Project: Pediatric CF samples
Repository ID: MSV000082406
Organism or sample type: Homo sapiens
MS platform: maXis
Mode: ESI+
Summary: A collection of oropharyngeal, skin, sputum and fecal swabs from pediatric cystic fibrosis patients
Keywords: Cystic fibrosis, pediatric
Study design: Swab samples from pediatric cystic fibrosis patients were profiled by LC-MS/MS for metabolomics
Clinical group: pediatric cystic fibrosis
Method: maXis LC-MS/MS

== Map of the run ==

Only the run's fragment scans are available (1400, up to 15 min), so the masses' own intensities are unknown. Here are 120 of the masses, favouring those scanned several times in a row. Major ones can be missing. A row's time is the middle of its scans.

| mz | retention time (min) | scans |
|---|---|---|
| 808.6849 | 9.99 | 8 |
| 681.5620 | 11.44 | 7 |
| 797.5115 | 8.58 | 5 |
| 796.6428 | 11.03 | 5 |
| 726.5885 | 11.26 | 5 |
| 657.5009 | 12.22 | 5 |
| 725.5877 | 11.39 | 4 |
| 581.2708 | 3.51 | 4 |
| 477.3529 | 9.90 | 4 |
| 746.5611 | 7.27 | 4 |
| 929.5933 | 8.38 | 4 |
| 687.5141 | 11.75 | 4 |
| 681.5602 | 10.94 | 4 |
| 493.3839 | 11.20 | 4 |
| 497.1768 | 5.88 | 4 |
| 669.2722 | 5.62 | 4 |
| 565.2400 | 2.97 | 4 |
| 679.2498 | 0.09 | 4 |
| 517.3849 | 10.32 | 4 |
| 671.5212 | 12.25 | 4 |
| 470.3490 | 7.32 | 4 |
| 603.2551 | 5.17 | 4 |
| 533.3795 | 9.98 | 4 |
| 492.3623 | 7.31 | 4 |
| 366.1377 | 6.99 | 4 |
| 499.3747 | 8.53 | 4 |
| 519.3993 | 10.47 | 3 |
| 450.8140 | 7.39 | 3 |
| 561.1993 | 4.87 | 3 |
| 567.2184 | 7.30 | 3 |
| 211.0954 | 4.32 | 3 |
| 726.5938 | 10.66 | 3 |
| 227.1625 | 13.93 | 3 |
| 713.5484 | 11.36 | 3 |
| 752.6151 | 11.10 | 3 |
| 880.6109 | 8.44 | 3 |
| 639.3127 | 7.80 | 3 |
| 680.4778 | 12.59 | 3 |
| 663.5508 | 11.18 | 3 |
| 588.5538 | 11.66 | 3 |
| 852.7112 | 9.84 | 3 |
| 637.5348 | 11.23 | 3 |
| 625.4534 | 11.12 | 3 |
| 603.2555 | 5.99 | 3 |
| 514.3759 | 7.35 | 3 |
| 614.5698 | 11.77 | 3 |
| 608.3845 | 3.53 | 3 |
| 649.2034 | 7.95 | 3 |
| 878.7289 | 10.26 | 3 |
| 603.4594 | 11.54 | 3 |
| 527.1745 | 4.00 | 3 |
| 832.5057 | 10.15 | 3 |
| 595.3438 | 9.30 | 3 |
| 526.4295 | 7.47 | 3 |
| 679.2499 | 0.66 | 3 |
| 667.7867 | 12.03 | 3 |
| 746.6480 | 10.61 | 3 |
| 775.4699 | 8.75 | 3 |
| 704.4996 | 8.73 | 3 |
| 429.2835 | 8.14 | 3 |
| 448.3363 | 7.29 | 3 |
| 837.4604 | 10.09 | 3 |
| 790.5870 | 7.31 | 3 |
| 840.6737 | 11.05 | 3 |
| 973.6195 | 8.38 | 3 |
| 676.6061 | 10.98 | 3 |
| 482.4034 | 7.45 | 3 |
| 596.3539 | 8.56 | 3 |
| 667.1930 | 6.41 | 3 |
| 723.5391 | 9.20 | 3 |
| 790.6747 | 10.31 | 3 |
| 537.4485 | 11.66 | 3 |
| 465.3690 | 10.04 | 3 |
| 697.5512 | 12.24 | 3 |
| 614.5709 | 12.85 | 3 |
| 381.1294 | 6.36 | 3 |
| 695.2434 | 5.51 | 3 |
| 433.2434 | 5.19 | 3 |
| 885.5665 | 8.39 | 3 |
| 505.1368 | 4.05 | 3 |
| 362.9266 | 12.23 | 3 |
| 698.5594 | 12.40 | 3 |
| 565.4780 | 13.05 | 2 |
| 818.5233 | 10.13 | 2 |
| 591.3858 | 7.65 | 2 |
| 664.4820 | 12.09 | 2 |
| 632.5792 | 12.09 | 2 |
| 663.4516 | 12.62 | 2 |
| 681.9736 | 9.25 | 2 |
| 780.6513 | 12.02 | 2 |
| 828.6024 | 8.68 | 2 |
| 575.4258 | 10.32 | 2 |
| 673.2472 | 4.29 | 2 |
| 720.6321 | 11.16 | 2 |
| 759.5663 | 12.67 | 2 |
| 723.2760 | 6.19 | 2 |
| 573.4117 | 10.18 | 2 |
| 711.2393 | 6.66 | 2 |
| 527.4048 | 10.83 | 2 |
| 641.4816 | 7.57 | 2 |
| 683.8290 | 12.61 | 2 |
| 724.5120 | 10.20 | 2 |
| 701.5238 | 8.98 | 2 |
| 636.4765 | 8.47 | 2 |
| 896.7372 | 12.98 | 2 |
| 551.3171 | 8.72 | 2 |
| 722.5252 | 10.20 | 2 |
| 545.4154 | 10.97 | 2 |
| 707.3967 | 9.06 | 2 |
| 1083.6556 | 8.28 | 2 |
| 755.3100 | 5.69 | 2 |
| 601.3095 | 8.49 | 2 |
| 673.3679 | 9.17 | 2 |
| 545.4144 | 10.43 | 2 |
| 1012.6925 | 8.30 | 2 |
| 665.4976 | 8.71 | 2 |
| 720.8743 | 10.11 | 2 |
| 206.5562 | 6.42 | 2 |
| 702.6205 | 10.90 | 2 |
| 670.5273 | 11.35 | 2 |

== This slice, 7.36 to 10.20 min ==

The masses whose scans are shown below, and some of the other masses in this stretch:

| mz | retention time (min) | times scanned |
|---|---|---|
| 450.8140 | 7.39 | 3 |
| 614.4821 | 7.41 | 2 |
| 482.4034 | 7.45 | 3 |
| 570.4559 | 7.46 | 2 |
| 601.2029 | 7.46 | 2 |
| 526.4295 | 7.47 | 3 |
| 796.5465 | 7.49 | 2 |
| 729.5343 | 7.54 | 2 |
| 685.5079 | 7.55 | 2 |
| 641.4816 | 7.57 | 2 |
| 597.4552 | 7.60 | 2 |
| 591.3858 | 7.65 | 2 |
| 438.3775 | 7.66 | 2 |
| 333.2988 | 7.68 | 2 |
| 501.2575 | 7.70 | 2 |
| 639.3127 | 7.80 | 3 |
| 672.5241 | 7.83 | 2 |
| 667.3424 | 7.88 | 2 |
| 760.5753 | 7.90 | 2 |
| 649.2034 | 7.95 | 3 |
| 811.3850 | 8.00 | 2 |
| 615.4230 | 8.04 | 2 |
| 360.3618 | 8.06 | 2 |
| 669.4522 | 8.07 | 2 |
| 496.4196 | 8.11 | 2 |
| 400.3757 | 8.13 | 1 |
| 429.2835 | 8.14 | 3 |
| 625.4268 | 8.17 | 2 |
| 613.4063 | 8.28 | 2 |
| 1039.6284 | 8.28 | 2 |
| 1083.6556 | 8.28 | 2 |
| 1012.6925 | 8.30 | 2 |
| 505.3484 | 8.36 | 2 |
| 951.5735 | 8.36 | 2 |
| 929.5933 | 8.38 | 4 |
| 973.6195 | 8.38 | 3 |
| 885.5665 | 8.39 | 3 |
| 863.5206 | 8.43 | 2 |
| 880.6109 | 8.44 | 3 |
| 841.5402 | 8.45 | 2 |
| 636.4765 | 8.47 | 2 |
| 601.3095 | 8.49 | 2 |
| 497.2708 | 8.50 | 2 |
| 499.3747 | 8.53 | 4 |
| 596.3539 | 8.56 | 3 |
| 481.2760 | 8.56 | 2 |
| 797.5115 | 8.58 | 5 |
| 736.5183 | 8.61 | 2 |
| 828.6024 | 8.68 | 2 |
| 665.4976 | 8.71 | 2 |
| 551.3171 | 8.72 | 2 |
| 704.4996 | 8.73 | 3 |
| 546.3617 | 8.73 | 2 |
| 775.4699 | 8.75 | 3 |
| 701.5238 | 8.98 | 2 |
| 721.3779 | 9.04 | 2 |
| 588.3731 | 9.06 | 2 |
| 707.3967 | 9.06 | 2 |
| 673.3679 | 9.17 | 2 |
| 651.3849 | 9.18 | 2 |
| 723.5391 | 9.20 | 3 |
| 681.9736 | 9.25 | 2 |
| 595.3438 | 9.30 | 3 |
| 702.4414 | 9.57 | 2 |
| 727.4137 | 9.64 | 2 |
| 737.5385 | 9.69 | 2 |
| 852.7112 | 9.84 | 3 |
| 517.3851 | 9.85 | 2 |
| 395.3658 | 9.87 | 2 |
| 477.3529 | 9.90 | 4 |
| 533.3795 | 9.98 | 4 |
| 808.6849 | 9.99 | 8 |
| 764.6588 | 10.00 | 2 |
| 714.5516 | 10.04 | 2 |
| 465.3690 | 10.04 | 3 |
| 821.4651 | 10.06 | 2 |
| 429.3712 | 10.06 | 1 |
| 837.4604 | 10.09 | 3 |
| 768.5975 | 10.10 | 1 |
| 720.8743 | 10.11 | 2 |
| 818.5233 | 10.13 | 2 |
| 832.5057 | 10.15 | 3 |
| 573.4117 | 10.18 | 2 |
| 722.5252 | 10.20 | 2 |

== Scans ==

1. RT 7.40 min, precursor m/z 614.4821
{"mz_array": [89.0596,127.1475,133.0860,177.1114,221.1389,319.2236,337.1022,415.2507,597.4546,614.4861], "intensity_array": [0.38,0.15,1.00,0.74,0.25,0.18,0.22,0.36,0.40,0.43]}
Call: [M+NH4]+ of C31H64O10; a weak lead is CCCCCCCCCCCCCOCCOCCOCCOCCOCCOCCOCCOCCOCCO or something close to it. (p = 0.51).
Fragment ions: 89.0596: C4H9O2+; 127.1475: C9H19+; 133.0860: C6H13O3+; 177.1114: C8H17O4+; 221.1389: C10H21O5+; 415.2507: C18H39O10+; 597.4546: C31H65O10+ (loss of NH3)
Candidates for C31H64O10 [M+NH4]+, with the chance of each: CCCCCCCCCCCCCOCCOCCOCCOCCOCCOCCOCCOCCOCCO (0.37); CC(C)CCCCCCCCCCOCCOCCOCCOCCOCCOCCOCCOCCOCCO (0.06); CCCCCCCCCCC(C)COCCOCCOCCOCCOCCOCCOCCOCCOCCO (0.04); not listed (0.53)

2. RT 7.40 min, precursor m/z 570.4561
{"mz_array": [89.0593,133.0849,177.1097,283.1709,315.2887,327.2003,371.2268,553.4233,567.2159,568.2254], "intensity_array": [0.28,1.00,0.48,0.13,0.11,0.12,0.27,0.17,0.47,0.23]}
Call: Ion C29H64NO9+, likely [M+NH4]+ of C29H60O9; structure open. This scan alone may not settle the call. (p = 0.70).
Fragment ions: 89.0593: C4H9O2+; 133.0849: C6H13O3+; 327.2003: C14H31O8+; 371.2268: C16H35O9+
Candidates for C29H60O9 [M+NH4]+, with the chance of each: CCCCCCCCCCCCCOCCOCCOCCOCCOCCOCCOCCOCCO (0.11); not listed (0.89)

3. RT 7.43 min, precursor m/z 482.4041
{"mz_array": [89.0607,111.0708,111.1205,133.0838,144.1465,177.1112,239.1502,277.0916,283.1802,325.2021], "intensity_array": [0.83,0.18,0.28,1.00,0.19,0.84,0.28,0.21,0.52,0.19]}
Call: Composition C25H56NO7+; not identified further. This scan alone may not settle the call. Some main peaks are unassigned, so the spectrum may be mixed.

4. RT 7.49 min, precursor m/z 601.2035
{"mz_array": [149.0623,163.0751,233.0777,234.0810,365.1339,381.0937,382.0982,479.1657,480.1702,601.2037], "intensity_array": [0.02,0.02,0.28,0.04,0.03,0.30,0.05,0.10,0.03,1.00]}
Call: Tentative composition C32H34NaO10+. This scan alone may not settle the call. (p = 0.74).
Fragment ions: 163.0751: C10H11O2+; 233.0777: C11H14NaO4+; 365.1339: C20H22NaO5+; 381.0937: C19H18NaO7+; 479.1657: C25H28NaO8+; 601.2037: C32H34NaO10+ (precursor)

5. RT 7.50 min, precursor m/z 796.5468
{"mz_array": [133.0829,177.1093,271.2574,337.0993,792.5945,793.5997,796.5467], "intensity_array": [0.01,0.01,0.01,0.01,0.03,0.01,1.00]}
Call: Tentative composition C44H79NO9P+. This scan alone may not settle the call.

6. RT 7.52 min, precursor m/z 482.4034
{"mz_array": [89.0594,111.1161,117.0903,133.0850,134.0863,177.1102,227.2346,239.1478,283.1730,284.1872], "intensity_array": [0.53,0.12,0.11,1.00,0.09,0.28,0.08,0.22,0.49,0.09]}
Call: Ion C25H56NO7+, likely [M+NH4]+ of C25H52O7; structure open. (p = 0.92). Likely class: Organooxygen compounds. This scan alone may not settle the call.
Fragment ions: 111.1161: C8H15+; 117.0903: C6H13O2+; 239.1478: C10H23O6+; 283.1730: C12H27O7+
Candidates for C25H52O7 [M+NH4]+, with the chance of each: CCCCCCCCCCCCCOCCOCCOCCOCCOCCOCCO (0.16); CC(C)CCCCCCCCCCOCCOCCOCCOCCOCCOCCO (0.12); not listed (0.72)

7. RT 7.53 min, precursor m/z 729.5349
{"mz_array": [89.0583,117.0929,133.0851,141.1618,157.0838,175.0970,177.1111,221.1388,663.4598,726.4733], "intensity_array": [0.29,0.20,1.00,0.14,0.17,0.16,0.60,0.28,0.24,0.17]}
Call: Ion C37H77O13+, likely [M+H]+ of C37H76O13; structure open.

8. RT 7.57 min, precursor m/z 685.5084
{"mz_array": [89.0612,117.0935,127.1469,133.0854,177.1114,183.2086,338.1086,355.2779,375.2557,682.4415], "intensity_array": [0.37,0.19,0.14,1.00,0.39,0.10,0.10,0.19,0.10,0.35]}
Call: Tentative composition C35H73O12+. (p = 0.63).
Fragment ions: 127.1469: C9H19+; 133.0854: C6H13O3+; 177.1114: C8H17O4+
Candidates for C35H72O12 [M+H]+, with the chance of each: CCCCCCCCCCCCCOCCOCCOCCOCCOCCOCCOCCOCCOCCOCCOCCO (0.14); CC(C)CCCCCCCCCCOCCOCCOCCOCCOCCOCCOCCOCCOCCOCCOCCO (0.06); not listed (0.80)

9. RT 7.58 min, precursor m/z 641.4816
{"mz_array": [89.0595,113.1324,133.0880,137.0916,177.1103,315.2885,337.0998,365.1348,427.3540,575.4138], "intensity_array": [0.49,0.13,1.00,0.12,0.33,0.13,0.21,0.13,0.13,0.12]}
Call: Tentative composition C33H69O11+. This scan alone may not settle the call. Some main peaks are unassigned, so the spectrum may be mixed.

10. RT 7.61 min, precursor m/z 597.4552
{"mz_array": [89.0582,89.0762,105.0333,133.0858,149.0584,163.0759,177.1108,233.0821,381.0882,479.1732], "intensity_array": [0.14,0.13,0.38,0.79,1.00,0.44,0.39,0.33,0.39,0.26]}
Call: Tentative composition C31H65O10+. This scan alone may not settle the call. (p = 0.79).
Fragment ions: 105.0333: C7H5O+; 133.0858: C6H13O3+; 149.0584: C9H9O2+; 163.0759: C10H11O2+; 177.1108: C8H17O4+

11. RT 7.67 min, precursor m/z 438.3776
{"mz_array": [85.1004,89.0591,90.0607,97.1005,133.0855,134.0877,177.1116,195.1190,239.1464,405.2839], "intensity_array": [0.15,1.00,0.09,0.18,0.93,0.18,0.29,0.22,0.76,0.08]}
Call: Ion C23H52NO6+, likely [M+NH4]+ of C23H48O6; structure open. (p = 0.78). Likely class: Organooxygen compounds. This scan alone may not settle the call.
Fragment ions: 85.1004: C6H13+; 97.1005: C7H13+
Candidates for C23H48O6 [M+NH4]+, with the chance of each: 2-[2-[2-[2-(2-tridecoxyethoxy)ethoxy]ethoxy]ethoxy]ethanol, CCCCCCCCCCCCCOCCOCCOCCOCCOCCO (0.27); not listed (0.73)

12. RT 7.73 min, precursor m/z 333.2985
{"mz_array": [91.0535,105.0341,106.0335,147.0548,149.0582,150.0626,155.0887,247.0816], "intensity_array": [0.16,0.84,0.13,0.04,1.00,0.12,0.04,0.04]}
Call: Tentative composition C19H41O4+. This scan alone may not settle the call. Some main peaks are unassigned, so the spectrum may be mixed.

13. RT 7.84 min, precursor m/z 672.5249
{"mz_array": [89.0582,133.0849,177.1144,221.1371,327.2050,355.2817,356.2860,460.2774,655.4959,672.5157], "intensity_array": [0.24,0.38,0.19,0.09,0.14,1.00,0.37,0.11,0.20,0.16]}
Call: Ion C34H74NO11+, likely [M+NH4]+ of C34H70O11; structure open. This scan alone may not settle the call. (p = 0.70).
Fragment ions: 133.0849: C6H13O3+; 177.1144: C11H15NO+•; 221.1371: C10H21O5+; 355.2817: C21H39O4+; 655.4959: C34H71O11+ (loss of NH3); 672.5157: C34H74NO11+ (precursor)
Candidates for C34H70O11 [M+NH4]+, with the chance of each: CCCCCCCCCCCCCCOCCOCCOCCOCCOCCOCCOCCOCCOCCOCCO (0.11); CCCCCCCCOCCOCCOCCOCCOCCOCCOCCOCCOCCOCCOCCCCCC (0.05); CCCCCCCOCCOCCOCCOCCOCCOCCOCCOCCOCCOCCOCCCCCCC (0.04); CCCCCCCCCCCCOCCOCCOCCOCCOCCOCCOCCOCCOCCOCCOCC (0.03); CCCCCCCCCCOCCOCCOCCOCCOCCOCCOCCOCCOCCOCCOCCCC (0.03); not listed (0.74)

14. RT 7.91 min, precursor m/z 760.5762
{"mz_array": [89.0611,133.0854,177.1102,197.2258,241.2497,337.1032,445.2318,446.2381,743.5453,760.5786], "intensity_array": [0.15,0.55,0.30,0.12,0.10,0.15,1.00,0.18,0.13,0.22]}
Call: Tentative composition C38H82NO13+. This scan alone may not settle the call.

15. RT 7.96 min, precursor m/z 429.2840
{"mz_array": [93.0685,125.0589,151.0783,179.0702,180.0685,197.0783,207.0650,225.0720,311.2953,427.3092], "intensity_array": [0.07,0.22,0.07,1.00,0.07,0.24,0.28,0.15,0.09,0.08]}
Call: Ion C23H41O7+, likely [M+H]+ of C23H40O7; structure open. This scan alone may not settle the call. (p = 0.75).
Fragment ions: 125.0589: C7H9O2+; 179.0702: C10H11O3+; 207.0650: C11H11O4+

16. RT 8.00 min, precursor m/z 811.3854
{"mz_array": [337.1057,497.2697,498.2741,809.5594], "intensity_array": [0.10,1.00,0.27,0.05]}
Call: Ion C42H60NaO14+, likely [M+Na]+ of C42H60O14; structure open. (p = 0.77).
Fragment ions: 337.1057: C20H17O5+; 497.2697: C24H42NaO9+

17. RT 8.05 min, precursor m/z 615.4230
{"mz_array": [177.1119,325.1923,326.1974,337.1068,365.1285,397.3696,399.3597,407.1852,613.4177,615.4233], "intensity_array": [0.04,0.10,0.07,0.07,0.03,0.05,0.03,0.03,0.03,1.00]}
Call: Tentative composition C35H60NaO7+. This scan alone may not settle the call.

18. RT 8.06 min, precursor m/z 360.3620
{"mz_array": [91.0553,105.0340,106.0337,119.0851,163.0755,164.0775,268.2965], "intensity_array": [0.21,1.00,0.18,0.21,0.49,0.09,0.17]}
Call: Composition C25H46N+; not identified further. This scan alone may not settle the call. Some main peaks are unassigned, so the spectrum may be mixed.

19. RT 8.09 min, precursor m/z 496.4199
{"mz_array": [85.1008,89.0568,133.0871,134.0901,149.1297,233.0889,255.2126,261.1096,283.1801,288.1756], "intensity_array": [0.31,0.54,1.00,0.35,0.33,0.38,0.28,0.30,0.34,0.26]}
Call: Tentative composition C26H58NO7+. Some main peaks are unassigned, so the spectrum may be mixed.

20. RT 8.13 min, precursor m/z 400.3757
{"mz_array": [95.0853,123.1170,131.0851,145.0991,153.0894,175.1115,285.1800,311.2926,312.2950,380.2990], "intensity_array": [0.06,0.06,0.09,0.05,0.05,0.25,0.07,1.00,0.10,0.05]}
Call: Tentative composition C24H50NO3+. This scan alone may not settle the call. (p = 0.84).
Fragment ions: 95.0853: C7H11+; 123.1170: C9H15+; 131.0851: C10H11+; 311.2926: C20H39O2+ (loss of C4H11NO)

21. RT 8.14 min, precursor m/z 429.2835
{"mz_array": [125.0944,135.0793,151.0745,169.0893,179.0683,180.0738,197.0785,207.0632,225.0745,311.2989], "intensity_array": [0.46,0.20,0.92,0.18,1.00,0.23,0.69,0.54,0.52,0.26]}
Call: Tentative composition C23H41O7+. Another ion of the same compound would help confirm this. Some main peaks are unassigned, so the spectrum may be mixed.

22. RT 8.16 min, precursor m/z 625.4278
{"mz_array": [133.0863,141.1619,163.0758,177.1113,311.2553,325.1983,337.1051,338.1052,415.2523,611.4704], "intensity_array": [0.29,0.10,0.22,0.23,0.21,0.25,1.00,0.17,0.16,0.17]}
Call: Tentative composition C35H61O9+. This scan alone may not settle the call.

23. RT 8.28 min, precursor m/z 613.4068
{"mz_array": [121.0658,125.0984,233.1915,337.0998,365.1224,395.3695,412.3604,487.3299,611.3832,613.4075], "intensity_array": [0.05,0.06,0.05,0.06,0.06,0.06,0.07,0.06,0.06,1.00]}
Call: Tentative composition C35H58NaO7+. This scan alone may not settle the call.

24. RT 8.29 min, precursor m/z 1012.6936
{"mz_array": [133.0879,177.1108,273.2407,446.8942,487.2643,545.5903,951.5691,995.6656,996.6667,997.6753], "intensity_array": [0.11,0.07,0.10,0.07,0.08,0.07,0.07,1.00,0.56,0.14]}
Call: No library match. Formula: undetermined. Precursor loses NH3 to 995.6656.

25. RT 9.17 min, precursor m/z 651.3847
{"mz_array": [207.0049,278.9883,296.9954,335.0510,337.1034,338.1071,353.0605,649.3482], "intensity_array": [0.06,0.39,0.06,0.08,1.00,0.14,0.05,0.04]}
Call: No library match. Tentative formulas, best first: C32H60O11P+ 0.24.

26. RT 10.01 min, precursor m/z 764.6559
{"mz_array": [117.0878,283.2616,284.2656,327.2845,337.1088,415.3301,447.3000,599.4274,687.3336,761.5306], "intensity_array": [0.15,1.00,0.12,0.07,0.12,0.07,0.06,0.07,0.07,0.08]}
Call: Tentative composition C43H90NO9+. This scan alone may not settle the call. (p = 0.70).
Fragment ions: 283.2616: C18H35O2+
Candidates for C43H86O9 [M+NH4]+, with the chance of each: CCCCCCCCCCCCCCCC(=O)OCCOCCOCCOCCOCCOCCOCCOCCCCCCCCCCCCC (0.34); not listed (0.66)

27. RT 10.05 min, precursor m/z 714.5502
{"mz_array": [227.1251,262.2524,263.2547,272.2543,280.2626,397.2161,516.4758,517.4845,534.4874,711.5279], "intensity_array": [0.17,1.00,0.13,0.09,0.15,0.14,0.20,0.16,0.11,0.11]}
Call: A weak lead: HexCer 34:2;O3, C40H75NO9, [M+H]+. (p = 0.60).
Fragment ions: 262.2524: C18H32N+; 280.2626: C18H34NO+; 516.4758: C34H62NO2+; 517.4845: C34H63NO2+•; 534.4874: C34H64NO3+

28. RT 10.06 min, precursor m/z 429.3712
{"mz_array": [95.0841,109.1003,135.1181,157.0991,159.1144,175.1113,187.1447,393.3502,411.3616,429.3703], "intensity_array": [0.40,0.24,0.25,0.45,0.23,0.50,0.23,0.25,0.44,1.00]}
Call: Composition C29H49O2+; not identified further.

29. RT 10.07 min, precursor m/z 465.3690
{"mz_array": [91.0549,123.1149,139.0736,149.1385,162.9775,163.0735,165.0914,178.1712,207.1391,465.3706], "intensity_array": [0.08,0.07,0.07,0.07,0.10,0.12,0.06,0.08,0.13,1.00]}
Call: Composition C30H50NaO2+; not identified further. Another ion of the same compound would help confirm this.

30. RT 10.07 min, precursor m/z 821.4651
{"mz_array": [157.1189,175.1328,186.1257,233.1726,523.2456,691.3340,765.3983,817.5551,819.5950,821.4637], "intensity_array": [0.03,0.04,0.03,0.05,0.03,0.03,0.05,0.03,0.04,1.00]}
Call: Tentative composition C42H70NaO14+. This scan alone may not settle the call.

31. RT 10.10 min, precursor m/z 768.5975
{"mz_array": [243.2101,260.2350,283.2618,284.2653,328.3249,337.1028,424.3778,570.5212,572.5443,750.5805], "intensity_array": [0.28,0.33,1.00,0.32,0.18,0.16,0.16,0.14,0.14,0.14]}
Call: A weak lead: HexCer 38:3;O3, C44H81NO9, [M+H]+. This scan alone may not settle the call. (p = 0.68).
Fragment ions: 243.2101: C18H27+; 283.2618: C18H35O2+; 424.3778: C26H50NO3+; 570.5212: C38H68NO2+

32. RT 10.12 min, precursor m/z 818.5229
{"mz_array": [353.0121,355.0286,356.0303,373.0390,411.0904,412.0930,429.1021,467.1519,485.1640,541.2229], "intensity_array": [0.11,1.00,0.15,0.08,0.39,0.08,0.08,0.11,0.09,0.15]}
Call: Tentative composition C42H76NO14+. Another ion of the same compound would help confirm this. (p = 0.83).
Fragment ions: 353.0121: C14H9O11+; 355.0286: C14H11O11+; 373.0390: C14H13O12+; 411.0904: C18H19O11+; 429.1021: C18H21O12+

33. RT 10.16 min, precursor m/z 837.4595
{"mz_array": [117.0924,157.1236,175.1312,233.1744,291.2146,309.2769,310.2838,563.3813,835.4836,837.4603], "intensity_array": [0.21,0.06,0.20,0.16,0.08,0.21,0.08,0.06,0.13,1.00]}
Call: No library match. Formula: undetermined.

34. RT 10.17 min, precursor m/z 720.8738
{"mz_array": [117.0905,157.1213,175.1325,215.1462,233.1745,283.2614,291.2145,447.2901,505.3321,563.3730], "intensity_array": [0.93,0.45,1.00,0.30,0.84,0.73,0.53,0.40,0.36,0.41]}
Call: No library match. Formula: undetermined.

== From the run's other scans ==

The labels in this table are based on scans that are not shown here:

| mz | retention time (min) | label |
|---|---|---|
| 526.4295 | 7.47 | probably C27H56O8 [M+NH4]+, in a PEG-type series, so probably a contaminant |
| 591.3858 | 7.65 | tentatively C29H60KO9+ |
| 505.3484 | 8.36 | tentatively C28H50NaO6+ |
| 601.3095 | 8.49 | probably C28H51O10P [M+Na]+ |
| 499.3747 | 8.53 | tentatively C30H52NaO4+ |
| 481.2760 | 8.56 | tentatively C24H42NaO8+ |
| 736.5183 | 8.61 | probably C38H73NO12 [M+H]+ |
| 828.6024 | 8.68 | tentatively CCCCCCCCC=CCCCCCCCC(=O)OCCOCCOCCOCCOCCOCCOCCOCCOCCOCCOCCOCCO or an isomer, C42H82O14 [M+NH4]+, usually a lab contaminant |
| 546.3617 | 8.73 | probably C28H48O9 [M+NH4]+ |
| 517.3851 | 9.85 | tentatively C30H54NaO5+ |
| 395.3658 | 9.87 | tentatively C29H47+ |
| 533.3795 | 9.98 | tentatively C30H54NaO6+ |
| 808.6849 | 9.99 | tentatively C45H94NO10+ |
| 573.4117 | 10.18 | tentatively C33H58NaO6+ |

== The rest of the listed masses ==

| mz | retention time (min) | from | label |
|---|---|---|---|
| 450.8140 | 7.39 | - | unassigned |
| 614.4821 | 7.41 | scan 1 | tentatively CCCCCCCCCCCCCOCCOCCOCCOCCOCCOCCOCCOCCOCCO or an isomer, C31H64O10 [M+NH4]+, usually a lab contaminant |
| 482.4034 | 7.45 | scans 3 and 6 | probably C25H52O7 [M+NH4]+, in a PEG-type series, so probably a contaminant |
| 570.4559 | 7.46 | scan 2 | probably C29H60O9 [M+NH4]+, in a PEG-type series, so probably a contaminant |
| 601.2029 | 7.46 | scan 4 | tentatively C32H34NaO10+ |
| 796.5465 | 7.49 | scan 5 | tentatively C44H79NO9P+ |
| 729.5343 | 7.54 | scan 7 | probably C37H76O13 [M+H]+ |
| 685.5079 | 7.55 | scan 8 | tentatively C35H73O12+ |
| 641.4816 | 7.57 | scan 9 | tentatively C33H69O11+ (the spectrum may be mixed) |
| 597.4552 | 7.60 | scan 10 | tentatively C31H65O10+ |
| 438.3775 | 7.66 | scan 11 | probably C23H48O6 [M+NH4]+, in a PEG-type series, so probably a contaminant |
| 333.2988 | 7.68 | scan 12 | tentatively C19H41O4+ (the spectrum may be mixed) |
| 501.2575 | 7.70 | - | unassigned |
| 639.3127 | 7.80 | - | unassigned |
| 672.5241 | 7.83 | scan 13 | probably C34H70O11 [M+NH4]+ |
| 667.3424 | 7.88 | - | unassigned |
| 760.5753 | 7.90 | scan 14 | tentatively C38H82NO13+ |
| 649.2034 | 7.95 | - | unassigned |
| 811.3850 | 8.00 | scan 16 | probably C42H60O14 [M+Na]+ |
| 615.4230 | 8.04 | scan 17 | tentatively C35H60NaO7+ |
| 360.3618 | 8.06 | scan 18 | probably C25H46N+ (the spectrum may be mixed) |
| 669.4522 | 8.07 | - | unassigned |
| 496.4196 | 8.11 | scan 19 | tentatively C26H58NO7+ (the spectrum may be mixed) |
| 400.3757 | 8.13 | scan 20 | tentatively C24H50NO3+ |
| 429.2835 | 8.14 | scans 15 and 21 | probably C23H40O7 [M+H]+ |
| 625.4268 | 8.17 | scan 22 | tentatively C35H61O9+ |
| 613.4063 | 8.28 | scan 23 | tentatively C35H58NaO7+ |
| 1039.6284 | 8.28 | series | probably an ethoxylated polymer, in a series 44.026 Da apart in neutral mass |
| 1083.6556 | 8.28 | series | probably an ethoxylated polymer, in a series 44.026 Da apart in neutral mass |
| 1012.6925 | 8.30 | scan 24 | unassigned |
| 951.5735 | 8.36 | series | probably an ethoxylated polymer, in a series 44.026 Da apart in neutral mass |
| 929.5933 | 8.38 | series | probably an ethoxylated polymer, in a series 44.026 Da apart in neutral mass |
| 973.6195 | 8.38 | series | probably an ethoxylated polymer, in a series 44.026 Da apart in neutral mass |
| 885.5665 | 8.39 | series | probably an ethoxylated polymer, in a series 44.026 Da apart in neutral mass |
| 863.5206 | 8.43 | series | probably an ethoxylated polymer, in a series 44.026 Da apart in neutral mass |
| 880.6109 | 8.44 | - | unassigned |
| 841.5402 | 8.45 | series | probably an ethoxylated polymer, in a series 44.026 Da apart in neutral mass |
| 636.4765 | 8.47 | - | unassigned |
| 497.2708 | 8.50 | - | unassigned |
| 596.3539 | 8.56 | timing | probably [M+NH4]+ of the molecule that gives 601.3095 (C28H51O10P) |
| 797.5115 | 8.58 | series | probably an ethoxylated polymer, in a series 44.026 Da apart in neutral mass |
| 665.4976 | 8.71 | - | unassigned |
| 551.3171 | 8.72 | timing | probably [M+Na]+ of the molecule that gives 546.3617 (C28H48O9) |
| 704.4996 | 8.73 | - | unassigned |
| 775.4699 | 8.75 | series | probably an ethoxylated polymer, in a series 44.026 Da apart in neutral mass |
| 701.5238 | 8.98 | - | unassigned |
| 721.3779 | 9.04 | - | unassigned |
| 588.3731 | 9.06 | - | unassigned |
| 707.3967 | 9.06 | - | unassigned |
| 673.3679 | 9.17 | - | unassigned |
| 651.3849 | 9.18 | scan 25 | unassigned |
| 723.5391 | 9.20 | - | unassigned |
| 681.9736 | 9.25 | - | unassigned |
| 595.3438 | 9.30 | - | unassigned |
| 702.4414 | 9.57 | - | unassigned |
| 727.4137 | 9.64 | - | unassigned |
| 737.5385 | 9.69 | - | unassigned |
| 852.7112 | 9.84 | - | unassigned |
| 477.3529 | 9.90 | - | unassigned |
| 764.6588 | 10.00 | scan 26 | tentatively C43H90NO9+ |
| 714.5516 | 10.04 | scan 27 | tentatively HexCer 34:2;O3, C40H75NO9 [M+H]+ |
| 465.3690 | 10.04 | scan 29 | probably C30H50NaO2+ |
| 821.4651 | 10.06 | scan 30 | tentatively C42H70NaO14+ |
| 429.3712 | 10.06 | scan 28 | probably C29H49O2+ |
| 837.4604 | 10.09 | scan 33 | unassigned |
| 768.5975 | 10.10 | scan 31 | tentatively HexCer 38:3;O3, C44H81NO9 [M+H]+ |
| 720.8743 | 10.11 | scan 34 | unassigned |
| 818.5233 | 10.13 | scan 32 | tentatively C42H76NO14+ |
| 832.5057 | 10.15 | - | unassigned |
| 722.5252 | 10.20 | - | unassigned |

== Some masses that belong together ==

- At 8.49 min, 2 masses probably come from one molecule, C28H51O10P: 601.3095 [M+Na]+ and 596.3539 [M+NH4]+.
- At 8.73 min, 2 masses probably come from one molecule, C28H48O9: 546.3617 [M+NH4]+ and 551.3171 [M+Na]+.